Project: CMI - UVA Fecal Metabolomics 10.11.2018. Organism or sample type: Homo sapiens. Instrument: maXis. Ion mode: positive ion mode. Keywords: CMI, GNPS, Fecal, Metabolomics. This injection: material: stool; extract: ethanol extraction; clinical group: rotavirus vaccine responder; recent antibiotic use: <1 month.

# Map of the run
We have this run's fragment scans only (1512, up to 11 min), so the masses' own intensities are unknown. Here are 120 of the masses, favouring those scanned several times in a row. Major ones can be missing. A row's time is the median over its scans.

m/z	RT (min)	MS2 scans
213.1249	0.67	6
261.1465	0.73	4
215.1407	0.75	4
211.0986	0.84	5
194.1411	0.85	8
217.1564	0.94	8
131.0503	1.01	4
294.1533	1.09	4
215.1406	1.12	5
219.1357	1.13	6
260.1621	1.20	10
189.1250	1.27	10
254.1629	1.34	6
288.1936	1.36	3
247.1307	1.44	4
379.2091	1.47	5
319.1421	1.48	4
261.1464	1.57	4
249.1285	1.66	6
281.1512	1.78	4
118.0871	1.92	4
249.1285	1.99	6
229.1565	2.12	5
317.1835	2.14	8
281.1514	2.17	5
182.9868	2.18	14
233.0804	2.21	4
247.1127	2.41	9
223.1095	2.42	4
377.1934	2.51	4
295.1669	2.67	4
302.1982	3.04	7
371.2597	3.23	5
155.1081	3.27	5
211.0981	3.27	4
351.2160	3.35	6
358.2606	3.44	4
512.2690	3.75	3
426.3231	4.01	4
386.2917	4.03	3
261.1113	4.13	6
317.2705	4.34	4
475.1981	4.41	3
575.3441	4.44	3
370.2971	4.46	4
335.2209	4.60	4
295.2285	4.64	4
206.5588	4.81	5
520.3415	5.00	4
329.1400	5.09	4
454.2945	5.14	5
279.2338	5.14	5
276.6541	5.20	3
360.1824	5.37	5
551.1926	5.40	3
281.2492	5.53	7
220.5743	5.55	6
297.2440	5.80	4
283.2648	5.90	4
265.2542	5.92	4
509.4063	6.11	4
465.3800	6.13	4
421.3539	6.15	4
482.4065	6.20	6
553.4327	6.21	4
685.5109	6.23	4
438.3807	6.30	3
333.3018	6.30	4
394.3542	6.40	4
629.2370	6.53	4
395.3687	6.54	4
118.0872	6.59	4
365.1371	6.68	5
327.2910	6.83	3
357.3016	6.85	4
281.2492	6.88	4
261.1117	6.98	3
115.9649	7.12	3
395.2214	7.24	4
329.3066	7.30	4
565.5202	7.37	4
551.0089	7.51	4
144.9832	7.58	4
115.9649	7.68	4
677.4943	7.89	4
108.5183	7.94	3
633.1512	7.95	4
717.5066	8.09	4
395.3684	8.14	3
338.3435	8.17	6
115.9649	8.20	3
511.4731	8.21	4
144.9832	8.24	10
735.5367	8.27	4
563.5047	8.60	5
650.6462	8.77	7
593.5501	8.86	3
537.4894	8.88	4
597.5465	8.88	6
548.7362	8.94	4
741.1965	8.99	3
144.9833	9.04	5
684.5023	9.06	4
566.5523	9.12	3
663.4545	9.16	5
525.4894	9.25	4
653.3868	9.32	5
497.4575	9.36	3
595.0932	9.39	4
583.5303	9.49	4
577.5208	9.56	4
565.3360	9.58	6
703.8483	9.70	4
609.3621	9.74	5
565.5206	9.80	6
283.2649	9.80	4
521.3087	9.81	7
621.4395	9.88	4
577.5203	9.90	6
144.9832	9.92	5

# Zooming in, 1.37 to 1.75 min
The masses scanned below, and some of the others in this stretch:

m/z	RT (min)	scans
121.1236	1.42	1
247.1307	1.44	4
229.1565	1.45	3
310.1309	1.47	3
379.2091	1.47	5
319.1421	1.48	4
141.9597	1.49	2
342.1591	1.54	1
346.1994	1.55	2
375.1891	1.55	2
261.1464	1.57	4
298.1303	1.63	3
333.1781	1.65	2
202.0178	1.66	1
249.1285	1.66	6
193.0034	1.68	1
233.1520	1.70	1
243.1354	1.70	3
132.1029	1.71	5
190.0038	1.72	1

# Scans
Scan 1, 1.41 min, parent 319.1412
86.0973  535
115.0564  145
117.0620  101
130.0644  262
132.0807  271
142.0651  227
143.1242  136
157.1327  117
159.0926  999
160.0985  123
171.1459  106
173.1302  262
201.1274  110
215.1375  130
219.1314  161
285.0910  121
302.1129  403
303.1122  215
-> Ion formula probably C15H19N4O4+. Class: Carboxylic acids and derivatives.
Assigned peaks:
  m/z 303.1122 C14H15N4O4+ (loss of CH4)
  m/z 201.1274 C12H15N3+•
  m/z 159.0926 C10H11N2+
  m/z 132.0807 C9H10N+
  m/z 86.0973 C5H12N+
Candidates for C15H18N4O4 [M+H]+, with the chance of each:
  NC(Cc1c[nH]c2ccccc12)C(=O)NCC(=O)NCC(=O)O, p=0.21
  Trp-Asn, NC(=O)CC(NC(=O)C(N)Cc1c[nH]c2ccccc12)C(=O)O, p=0.20
  NCC(=O)NC(Cc1c[nH]c2ccccc12)C(=O)NCC(=O)O, p=0.04
  none of these, p=0.55

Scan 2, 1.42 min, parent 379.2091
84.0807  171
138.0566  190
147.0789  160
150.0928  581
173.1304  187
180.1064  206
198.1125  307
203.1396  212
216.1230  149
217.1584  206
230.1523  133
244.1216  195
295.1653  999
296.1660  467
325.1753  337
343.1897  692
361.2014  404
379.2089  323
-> Ion formula probably C16H31N2O8+. A better scan would help confirm this.
Assigned peaks:
  m/z 379.2089 C16H31N2O8+ (precursor)
  m/z 361.2014 C16H29N2O7+ (loss of H2O)
  m/z 343.1897 C16H27N2O6+ (loss of 2 H2O)
  m/z 244.1216 C11H18NO5+
  m/z 203.1396 C9H19N2O3+
  m/z 173.1304 C8H17N2O2+
  m/z 150.0928 C9H12NO+
  m/z 138.0566 C7H8NO2+
  m/z 84.0807 C5H10N+

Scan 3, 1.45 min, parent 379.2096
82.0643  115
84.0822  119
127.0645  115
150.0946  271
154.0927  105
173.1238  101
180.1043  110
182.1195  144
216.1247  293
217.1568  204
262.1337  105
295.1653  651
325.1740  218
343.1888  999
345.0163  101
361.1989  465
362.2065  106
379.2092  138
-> Ion formula probably C16H31N2O8+. A better scan would help confirm this.
Assigned peaks:
  m/z 379.2092 C16H31N2O8+ (precursor)
  m/z 361.1989 C16H29N2O7+ (loss of H2O)
  m/z 343.1888 C16H27N2O6+ (loss of 2 H2O)
  m/z 262.1337 C14H18N2O3+•
  m/z 217.1568 C10H21N2O3+
  m/z 216.1247 C10H18NO4+
  m/z 182.1195 C10H16NO2+
  m/z 180.1043 C10H14NO2+
  m/z 84.0822 C5H10N+

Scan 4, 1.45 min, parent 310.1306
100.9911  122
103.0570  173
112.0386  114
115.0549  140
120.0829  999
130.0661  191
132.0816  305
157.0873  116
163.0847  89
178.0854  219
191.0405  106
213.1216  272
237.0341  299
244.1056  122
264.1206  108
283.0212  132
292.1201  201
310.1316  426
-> Ion formula probably C15H20NO6+.
Assigned peaks:
  m/z 310.1316 C15H20NO6+ (precursor)
  m/z 292.1201 C15H18NO5+ (loss of H2O)
  m/z 157.0873 C8H13O3+
  m/z 132.0816 C9H10N+
  m/z 130.0661 C9H8N+
  m/z 120.0829 C8H10N+
  m/z 115.0549 C9H7+

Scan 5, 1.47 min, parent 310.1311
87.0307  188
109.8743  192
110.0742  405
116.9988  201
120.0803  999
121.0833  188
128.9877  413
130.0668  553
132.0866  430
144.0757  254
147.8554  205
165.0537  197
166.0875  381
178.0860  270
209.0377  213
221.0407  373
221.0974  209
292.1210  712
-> Mass differences fit H2O to 292.1210, C6H12O6 to 130.0668. Fragments with one fitting formula: 130.0668 C9H8N+. Formula: undetermined. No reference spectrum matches.

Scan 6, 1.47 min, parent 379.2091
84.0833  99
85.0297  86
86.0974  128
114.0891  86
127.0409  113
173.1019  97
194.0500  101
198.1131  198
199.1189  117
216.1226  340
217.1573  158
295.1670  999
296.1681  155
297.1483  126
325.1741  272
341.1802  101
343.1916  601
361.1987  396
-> Ion formula probably C16H31N2O8+.
Assigned peaks:
  m/z 361.1987 C16H29N2O7+ (loss of H2O)
  m/z 297.1483 C14H21N2O5+
  m/z 295.1670 C15H23N2O4+
  m/z 217.1573 C10H21N2O3+
  m/z 198.1131 C10H16NO3+
  m/z 127.0409 C6H7O3+
  m/z 86.0974 C5H12N+
  m/z 85.0297 C4H5O2+

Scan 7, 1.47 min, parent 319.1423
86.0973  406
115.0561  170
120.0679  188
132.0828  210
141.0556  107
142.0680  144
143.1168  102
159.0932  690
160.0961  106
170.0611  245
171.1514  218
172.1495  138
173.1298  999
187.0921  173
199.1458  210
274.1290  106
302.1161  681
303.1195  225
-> Mass differences fit NH3 to 302.1161. Fragments with one fitting formula: 171.1514 C9H19N2O+, 132.0828 C9H10N+, 115.0561 C9H7+, 86.0973 C5H12N+. Candidate ion formulas, none certain: C15H19N4O4+, score 0.48. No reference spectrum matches.

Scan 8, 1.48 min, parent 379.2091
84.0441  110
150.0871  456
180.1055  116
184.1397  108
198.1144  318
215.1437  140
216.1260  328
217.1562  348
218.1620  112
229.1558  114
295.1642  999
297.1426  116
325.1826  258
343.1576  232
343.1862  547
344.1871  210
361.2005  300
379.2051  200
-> Ion formula probably C16H31N2O8+. A better scan would help confirm this.
Assigned peaks:
  m/z 361.2005 C16H29N2O7+ (loss of H2O)
  m/z 229.1558 C11H21N2O3+
  m/z 217.1562 C10H21N2O3+
  m/z 216.1260 C10H18NO4+
  m/z 215.1437 C15H19O+
  m/z 198.1144 C10H16NO3+
  m/z 84.0441 C4H6NO+

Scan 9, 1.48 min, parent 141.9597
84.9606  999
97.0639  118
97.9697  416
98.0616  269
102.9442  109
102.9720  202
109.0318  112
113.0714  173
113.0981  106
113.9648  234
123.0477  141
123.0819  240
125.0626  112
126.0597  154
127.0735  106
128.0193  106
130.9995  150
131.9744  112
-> Ion formula probably C4NO3S+. Another ion of the same compound would help confirm this. Much of the strong signal is not assigned to this ion.

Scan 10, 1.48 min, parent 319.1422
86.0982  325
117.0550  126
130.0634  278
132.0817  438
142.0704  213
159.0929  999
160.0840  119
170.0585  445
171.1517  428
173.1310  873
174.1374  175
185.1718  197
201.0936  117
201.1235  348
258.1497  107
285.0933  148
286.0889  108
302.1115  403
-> Ion formula probably C15H19N4O4+.

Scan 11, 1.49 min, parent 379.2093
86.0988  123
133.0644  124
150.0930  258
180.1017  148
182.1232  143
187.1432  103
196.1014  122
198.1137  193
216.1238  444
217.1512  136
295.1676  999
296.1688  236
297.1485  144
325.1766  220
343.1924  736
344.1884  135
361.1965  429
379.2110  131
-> Ion formula probably C16H31N2O8+. A better scan would help confirm this.
Assigned peaks:
  m/z 379.2110 C16H31N2O8+ (precursor)
  m/z 325.1766 C16H25N2O5+ (loss of 3 H2O)
  m/z 297.1485 C14H21N2O5+
  m/z 295.1676 C15H23N2O4+
  m/z 216.1238 C10H18NO4+
  m/z 198.1137 C10H16NO3+
  m/z 196.1014 C13H12N2+•
  m/z 150.0930 C9H12NO+

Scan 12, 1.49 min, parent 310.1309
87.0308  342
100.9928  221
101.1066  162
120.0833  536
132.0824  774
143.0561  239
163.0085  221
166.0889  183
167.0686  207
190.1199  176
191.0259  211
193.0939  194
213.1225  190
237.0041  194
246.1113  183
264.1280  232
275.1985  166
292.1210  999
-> Ion formula probably C15H20NO6+. A better scan would help confirm this.

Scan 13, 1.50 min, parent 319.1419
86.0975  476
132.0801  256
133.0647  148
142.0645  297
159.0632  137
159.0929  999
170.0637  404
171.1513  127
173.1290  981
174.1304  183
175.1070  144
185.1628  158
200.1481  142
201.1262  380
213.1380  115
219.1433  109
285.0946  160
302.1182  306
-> Ion formula probably C15H19N4O4+.

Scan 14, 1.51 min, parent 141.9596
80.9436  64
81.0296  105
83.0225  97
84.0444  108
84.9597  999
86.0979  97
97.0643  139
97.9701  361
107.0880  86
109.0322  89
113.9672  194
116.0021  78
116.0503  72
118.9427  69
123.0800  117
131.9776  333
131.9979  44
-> Likely inorganic or metal-containing ion.

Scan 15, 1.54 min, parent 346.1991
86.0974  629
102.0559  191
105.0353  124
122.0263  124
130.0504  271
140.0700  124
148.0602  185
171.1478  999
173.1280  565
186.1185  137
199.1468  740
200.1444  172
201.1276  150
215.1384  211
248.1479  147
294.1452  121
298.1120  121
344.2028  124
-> Ion formula probably C15H28N3O6+. The call may need more than this one scan.

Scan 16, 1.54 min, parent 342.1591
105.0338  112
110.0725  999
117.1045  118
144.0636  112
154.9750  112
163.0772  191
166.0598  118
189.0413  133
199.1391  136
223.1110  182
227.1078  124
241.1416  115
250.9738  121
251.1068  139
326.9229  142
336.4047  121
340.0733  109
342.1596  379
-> Ion formula probably C17H20N5O3+. A better scan would help confirm this.
Assigned peaks:
  m/z 342.1596 C17H20N5O3+ (precursor)
  m/z 251.1068 C15H13N3O+•
  m/z 223.1110 C11H15N2O3+
  m/z 189.0413 C8H5N4O2+
  m/z 163.0772 C10H11O2+
  m/z 110.0725 C5H8N3+
  m/z 105.0338 C7H5O+

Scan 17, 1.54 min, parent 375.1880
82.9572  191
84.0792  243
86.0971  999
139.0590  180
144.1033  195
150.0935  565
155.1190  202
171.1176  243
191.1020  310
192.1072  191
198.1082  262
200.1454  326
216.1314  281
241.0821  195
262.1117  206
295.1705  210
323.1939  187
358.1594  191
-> Ion formula probably C15H27N4O7+. The call may need more than this one scan.

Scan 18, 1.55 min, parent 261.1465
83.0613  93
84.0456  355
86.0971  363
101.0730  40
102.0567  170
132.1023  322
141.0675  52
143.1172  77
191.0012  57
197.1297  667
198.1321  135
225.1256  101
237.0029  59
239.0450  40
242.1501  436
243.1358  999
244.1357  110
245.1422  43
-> C11H21N2O5+; most likely C11H20N2O5 as [M+H]+. No structure assigned. Class: Carboxylic acids and derivatives.
Assigned peaks:
  m/z 243.1358 C11H19N2O4+ (loss of H2O)
  m/z 225.1256 C11H17N2O3+ (loss of 2 H2O)
  m/z 197.1297 C10H17N2O2+ (loss of CH2O2 + H2O)
  m/z 141.0675 C6H9N2O2+
  m/z 132.1023 C6H14NO2+
  m/z 102.0567 C4H8NO2+
  m/z 86.0971 C5H12N+
  m/z 84.0456 C4H6NO+
  m/z 83.0613 C4H7N2+
Candidates for C11H20N2O5 [M+H]+, with the chance of each:
  Glu-Leu, CC(C)CC(NC(=O)C(N)CCC(=O)O)C(=O)O, p=0.17
  glutamylisoleucine, CCC(C)C(NC(=O)C(N)CCC(=O)O)C(=O)O, p=0.14
  gamma-Glutamylleucine, CC(C)CC(NC(=O)CCC(N)C(=O)O)C(=O)O, p=0.05
  none of these, p=0.64

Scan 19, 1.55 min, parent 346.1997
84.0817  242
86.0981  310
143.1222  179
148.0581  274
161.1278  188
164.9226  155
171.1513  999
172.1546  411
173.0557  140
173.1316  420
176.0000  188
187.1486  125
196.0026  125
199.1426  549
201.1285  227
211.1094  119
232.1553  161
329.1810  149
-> Ion formula probably C15H28N3O6+.

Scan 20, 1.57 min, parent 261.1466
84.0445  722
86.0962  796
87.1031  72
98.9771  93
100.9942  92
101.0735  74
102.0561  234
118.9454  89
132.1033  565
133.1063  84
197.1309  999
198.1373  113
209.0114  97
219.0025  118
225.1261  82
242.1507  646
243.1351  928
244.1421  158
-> C11H21N2O5+; most likely C11H20N2O5 as [M+H]+. No structure assigned. Class: Carboxylic acids and derivatives.
Assigned peaks:
  m/z 243.1351 C11H19N2O4+ (loss of H2O)
  m/z 225.1261 C11H17N2O3+ (loss of 2 H2O)
  m/z 197.1309 C10H17N2O2+ (loss of CH2O2 + H2O)
  m/z 132.1033 C6H14NO2+
  m/z 102.0561 C4H8NO2+
  m/z 86.0962 C5H12N+
  m/z 84.0445 C4H6NO+
Candidates for C11H20N2O5 [M+H]+, with the chance of each:
  glutamylisoleucine, CCC(C)C(NC(=O)C(N)CCC(=O)O)C(=O)O, p=0.43
  Glu-Leu, CC(C)CC(NC(=O)C(N)CCC(=O)O)C(=O)O, p=0.03
  gamma-Glu-Ile, CCC(C)C(NC(=O)CCC(N)C(=O)O)C(=O)O, p=0.03
  none of these, p=0.51

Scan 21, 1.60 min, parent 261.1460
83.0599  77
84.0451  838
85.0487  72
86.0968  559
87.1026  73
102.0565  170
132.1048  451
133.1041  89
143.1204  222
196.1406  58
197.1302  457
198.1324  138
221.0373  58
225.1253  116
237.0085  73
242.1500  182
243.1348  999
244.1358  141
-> C11H21N2O5+; most likely C11H20N2O5 as [M+H]+. No structure assigned.
Assigned peaks:
  m/z 243.1348 C11H19N2O4+ (loss of H2O)
  m/z 225.1253 C11H17N2O3+ (loss of 2 H2O)
  m/z 197.1302 C10H17N2O2+ (loss of CH2O2 + H2O)
  m/z 102.0565 C4H8NO2+
  m/z 86.0968 C5H12N+
  m/z 84.0451 C4H6NO+
  m/z 83.0599 C4H7N2+
Candidates for C11H20N2O5 [M+H]+, with the chance of each:
  glutamylisoleucine, CCC(C)C(NC(=O)C(N)CCC(=O)O)C(=O)O, p=0.43
  Glu-Leu, CC(C)CC(NC(=O)C(N)CCC(=O)O)C(=O)O, p=0.03
  gamma-Glu-Ile, CCC(C)C(NC(=O)CCC(N)C(=O)O)C(=O)O, p=0.03
  none of these, p=0.51

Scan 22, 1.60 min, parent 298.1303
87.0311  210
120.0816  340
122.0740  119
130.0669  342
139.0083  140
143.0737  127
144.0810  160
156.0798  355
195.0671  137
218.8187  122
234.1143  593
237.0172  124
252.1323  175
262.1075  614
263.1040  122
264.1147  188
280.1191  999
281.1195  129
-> Ion formula C14H20NO6+; adduct and structure open.
Assigned peaks:
  m/z 280.1191 C14H18NO5+ (loss of H2O)
  m/z 234.1143 C13H16NO3+ (loss of CH2O2 + H2O)
  m/z 195.0671 C10H11O4+
  m/z 144.0810 C10H10N+
  m/z 143.0737 C10H9N+•
  m/z 130.0669 C9H8N+
  m/z 122.0740 C8H10O+•
  m/z 120.0816 C8H10N+

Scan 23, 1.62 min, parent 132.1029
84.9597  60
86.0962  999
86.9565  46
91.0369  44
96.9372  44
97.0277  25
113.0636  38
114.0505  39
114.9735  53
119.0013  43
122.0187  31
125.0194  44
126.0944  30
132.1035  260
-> C6H14NO2+; most likely C6H13NO2 as [M+H]+. No structure assigned.
Assigned peaks:
  m/z 132.1035 C6H14NO2+ (precursor)
  m/z 86.0962 C5H12N+ (loss of CH2O2)
Candidates for C6H13NO2 [M+H]+, with the chance of each:
  Isoleucine, CCC(C)C(N)C(=O)O, p=0.09
  Leucine, CC(C)CC(N)C(=O)O, p=0.06
  none of these, p=0.85

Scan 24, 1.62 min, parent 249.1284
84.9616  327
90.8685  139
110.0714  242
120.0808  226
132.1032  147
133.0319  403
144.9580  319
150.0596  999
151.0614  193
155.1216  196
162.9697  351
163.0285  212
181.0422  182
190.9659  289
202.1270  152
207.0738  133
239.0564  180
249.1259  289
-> Formula: undetermined. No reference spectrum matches.

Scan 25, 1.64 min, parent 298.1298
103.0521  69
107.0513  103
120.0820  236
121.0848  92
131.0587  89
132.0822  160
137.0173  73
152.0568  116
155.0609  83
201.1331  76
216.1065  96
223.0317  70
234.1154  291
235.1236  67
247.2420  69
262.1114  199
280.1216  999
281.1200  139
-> Ion formula probably C14H20NO6+.
Assigned peaks:
  m/z 280.1216 C14H18NO5+ (loss of H2O)
  m/z 234.1154 C13H16NO3+ (loss of CH2O2 + H2O)
  m/z 152.0568 C4H10NO5+
  m/z 132.0822 C9H10N+
  m/z 120.0820 C8H10N+

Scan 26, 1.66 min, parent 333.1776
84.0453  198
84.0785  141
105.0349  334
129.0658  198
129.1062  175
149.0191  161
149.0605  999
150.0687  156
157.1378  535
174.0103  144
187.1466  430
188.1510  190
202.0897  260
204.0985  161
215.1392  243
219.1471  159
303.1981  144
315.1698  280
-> Mass differences fit H2O to 315.1698. Fragments with one fitting formula: 84.0453 C4H6NO+. Formula: undetermined. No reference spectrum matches.

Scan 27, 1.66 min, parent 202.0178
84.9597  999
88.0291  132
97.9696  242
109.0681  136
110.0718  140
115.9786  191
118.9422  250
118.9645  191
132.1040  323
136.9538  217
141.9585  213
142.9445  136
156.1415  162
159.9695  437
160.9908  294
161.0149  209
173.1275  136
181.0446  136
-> Mass differences fit C3H9N to 142.9445. Formula: undetermined. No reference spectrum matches.

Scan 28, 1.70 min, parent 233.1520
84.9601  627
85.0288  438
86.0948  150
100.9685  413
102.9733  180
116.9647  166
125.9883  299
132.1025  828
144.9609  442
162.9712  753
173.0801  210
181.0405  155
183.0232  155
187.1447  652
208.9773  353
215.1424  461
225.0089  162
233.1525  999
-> Ion formula C10H21N2O4+; adduct and structure open. A better scan would help confirm this.

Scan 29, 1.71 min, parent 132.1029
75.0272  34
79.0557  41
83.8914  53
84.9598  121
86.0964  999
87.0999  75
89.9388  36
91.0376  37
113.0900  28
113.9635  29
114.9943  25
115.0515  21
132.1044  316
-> C6H14NO2+; most likely C6H13NO2 as [M+H]+. No structure assigned. Class: Carboxylic acids and derivatives. A better scan would help confirm this.
Assigned peaks:
  m/z 132.1044 C6H14NO2+ (precursor)
  m/z 86.0964 C5H12N+ (loss of CH2O2)
  m/z 79.0557 C6H7+ (loss of 2 H2O + NH3)
Candidates for C6H13NO2 [M+H]+, with the chance of each:
  Isoleucine, CCC(C)C(N)C(=O)O, p=0.25
  Leucine, CC(C)CC(N)C(=O)O, p=0.03
  none of these, p=0.72

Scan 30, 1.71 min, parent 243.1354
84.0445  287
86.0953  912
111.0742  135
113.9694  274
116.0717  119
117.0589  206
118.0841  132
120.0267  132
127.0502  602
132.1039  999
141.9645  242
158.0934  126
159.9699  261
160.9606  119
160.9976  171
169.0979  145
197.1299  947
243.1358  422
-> C11H19N2O4+; most likely C11H18N2O4 as [M+H]+. No structure assigned.
Assigned peaks:
  m/z 243.1358 C11H19N2O4+ (precursor)
  m/z 197.1299 C10H17N2O2+ (loss of CH2O2)
  m/z 169.0979 C8H13N2O2+ (loss of C3H6O2)
  m/z 132.1039 C6H14NO2+
  m/z 127.0502 C5H7N2O2+
  m/z 117.0589 C8H7N+•
  m/z 116.0717 C5H10NO2+
  m/z 84.0445 C4H6NO+
Candidates for C11H18N2O4 [M+H]+, with the chance of each:
  Pyroglutamylleucine, CC(C)CC(NC(=O)C1CCC(=O)N1)C(=O)O, p=0.20
  PyroglutamylIsoleucine, CCC(C)C(NC(=O)C1CCC(=O)N1)C(=O)O, p=0.08
  none of these, p=0.72

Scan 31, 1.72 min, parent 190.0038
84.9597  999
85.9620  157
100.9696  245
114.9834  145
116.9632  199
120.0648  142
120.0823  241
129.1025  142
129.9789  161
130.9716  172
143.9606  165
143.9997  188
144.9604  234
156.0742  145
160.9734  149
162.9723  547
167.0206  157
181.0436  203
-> Likely inorganic or metal-containing ion. A better scan would help confirm this.

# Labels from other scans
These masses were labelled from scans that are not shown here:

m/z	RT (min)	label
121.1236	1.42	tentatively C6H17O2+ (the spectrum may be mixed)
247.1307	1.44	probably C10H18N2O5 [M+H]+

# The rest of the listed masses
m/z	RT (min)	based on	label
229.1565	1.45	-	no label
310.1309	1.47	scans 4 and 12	tentatively C15H20NO6+
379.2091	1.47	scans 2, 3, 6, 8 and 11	tentatively C16H31N2O8+
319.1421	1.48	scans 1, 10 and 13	tentatively C15H19N4O4+
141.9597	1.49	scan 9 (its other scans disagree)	tentatively C4NO3S+ (the spectrum may be mixed)
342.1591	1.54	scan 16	tentatively C17H20N5O3+
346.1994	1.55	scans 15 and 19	tentatively C15H28N3O6+
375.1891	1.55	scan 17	tentatively C15H27N4O7+
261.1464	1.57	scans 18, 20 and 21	probably C11H20N2O5 [M+H]+
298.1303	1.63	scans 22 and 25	C14H20NO6+
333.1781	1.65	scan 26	no label
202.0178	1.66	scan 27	no label
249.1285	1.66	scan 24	no label
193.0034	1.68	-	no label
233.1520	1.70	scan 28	probably C10H21N2O4+
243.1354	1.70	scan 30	probably C11H18N2O4 [M+H]+
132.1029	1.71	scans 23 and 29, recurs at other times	probably C6H13NO2 [M+H]+ (perhaps background, or a peak's tail)
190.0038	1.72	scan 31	probably an inorganic or metal-containing ion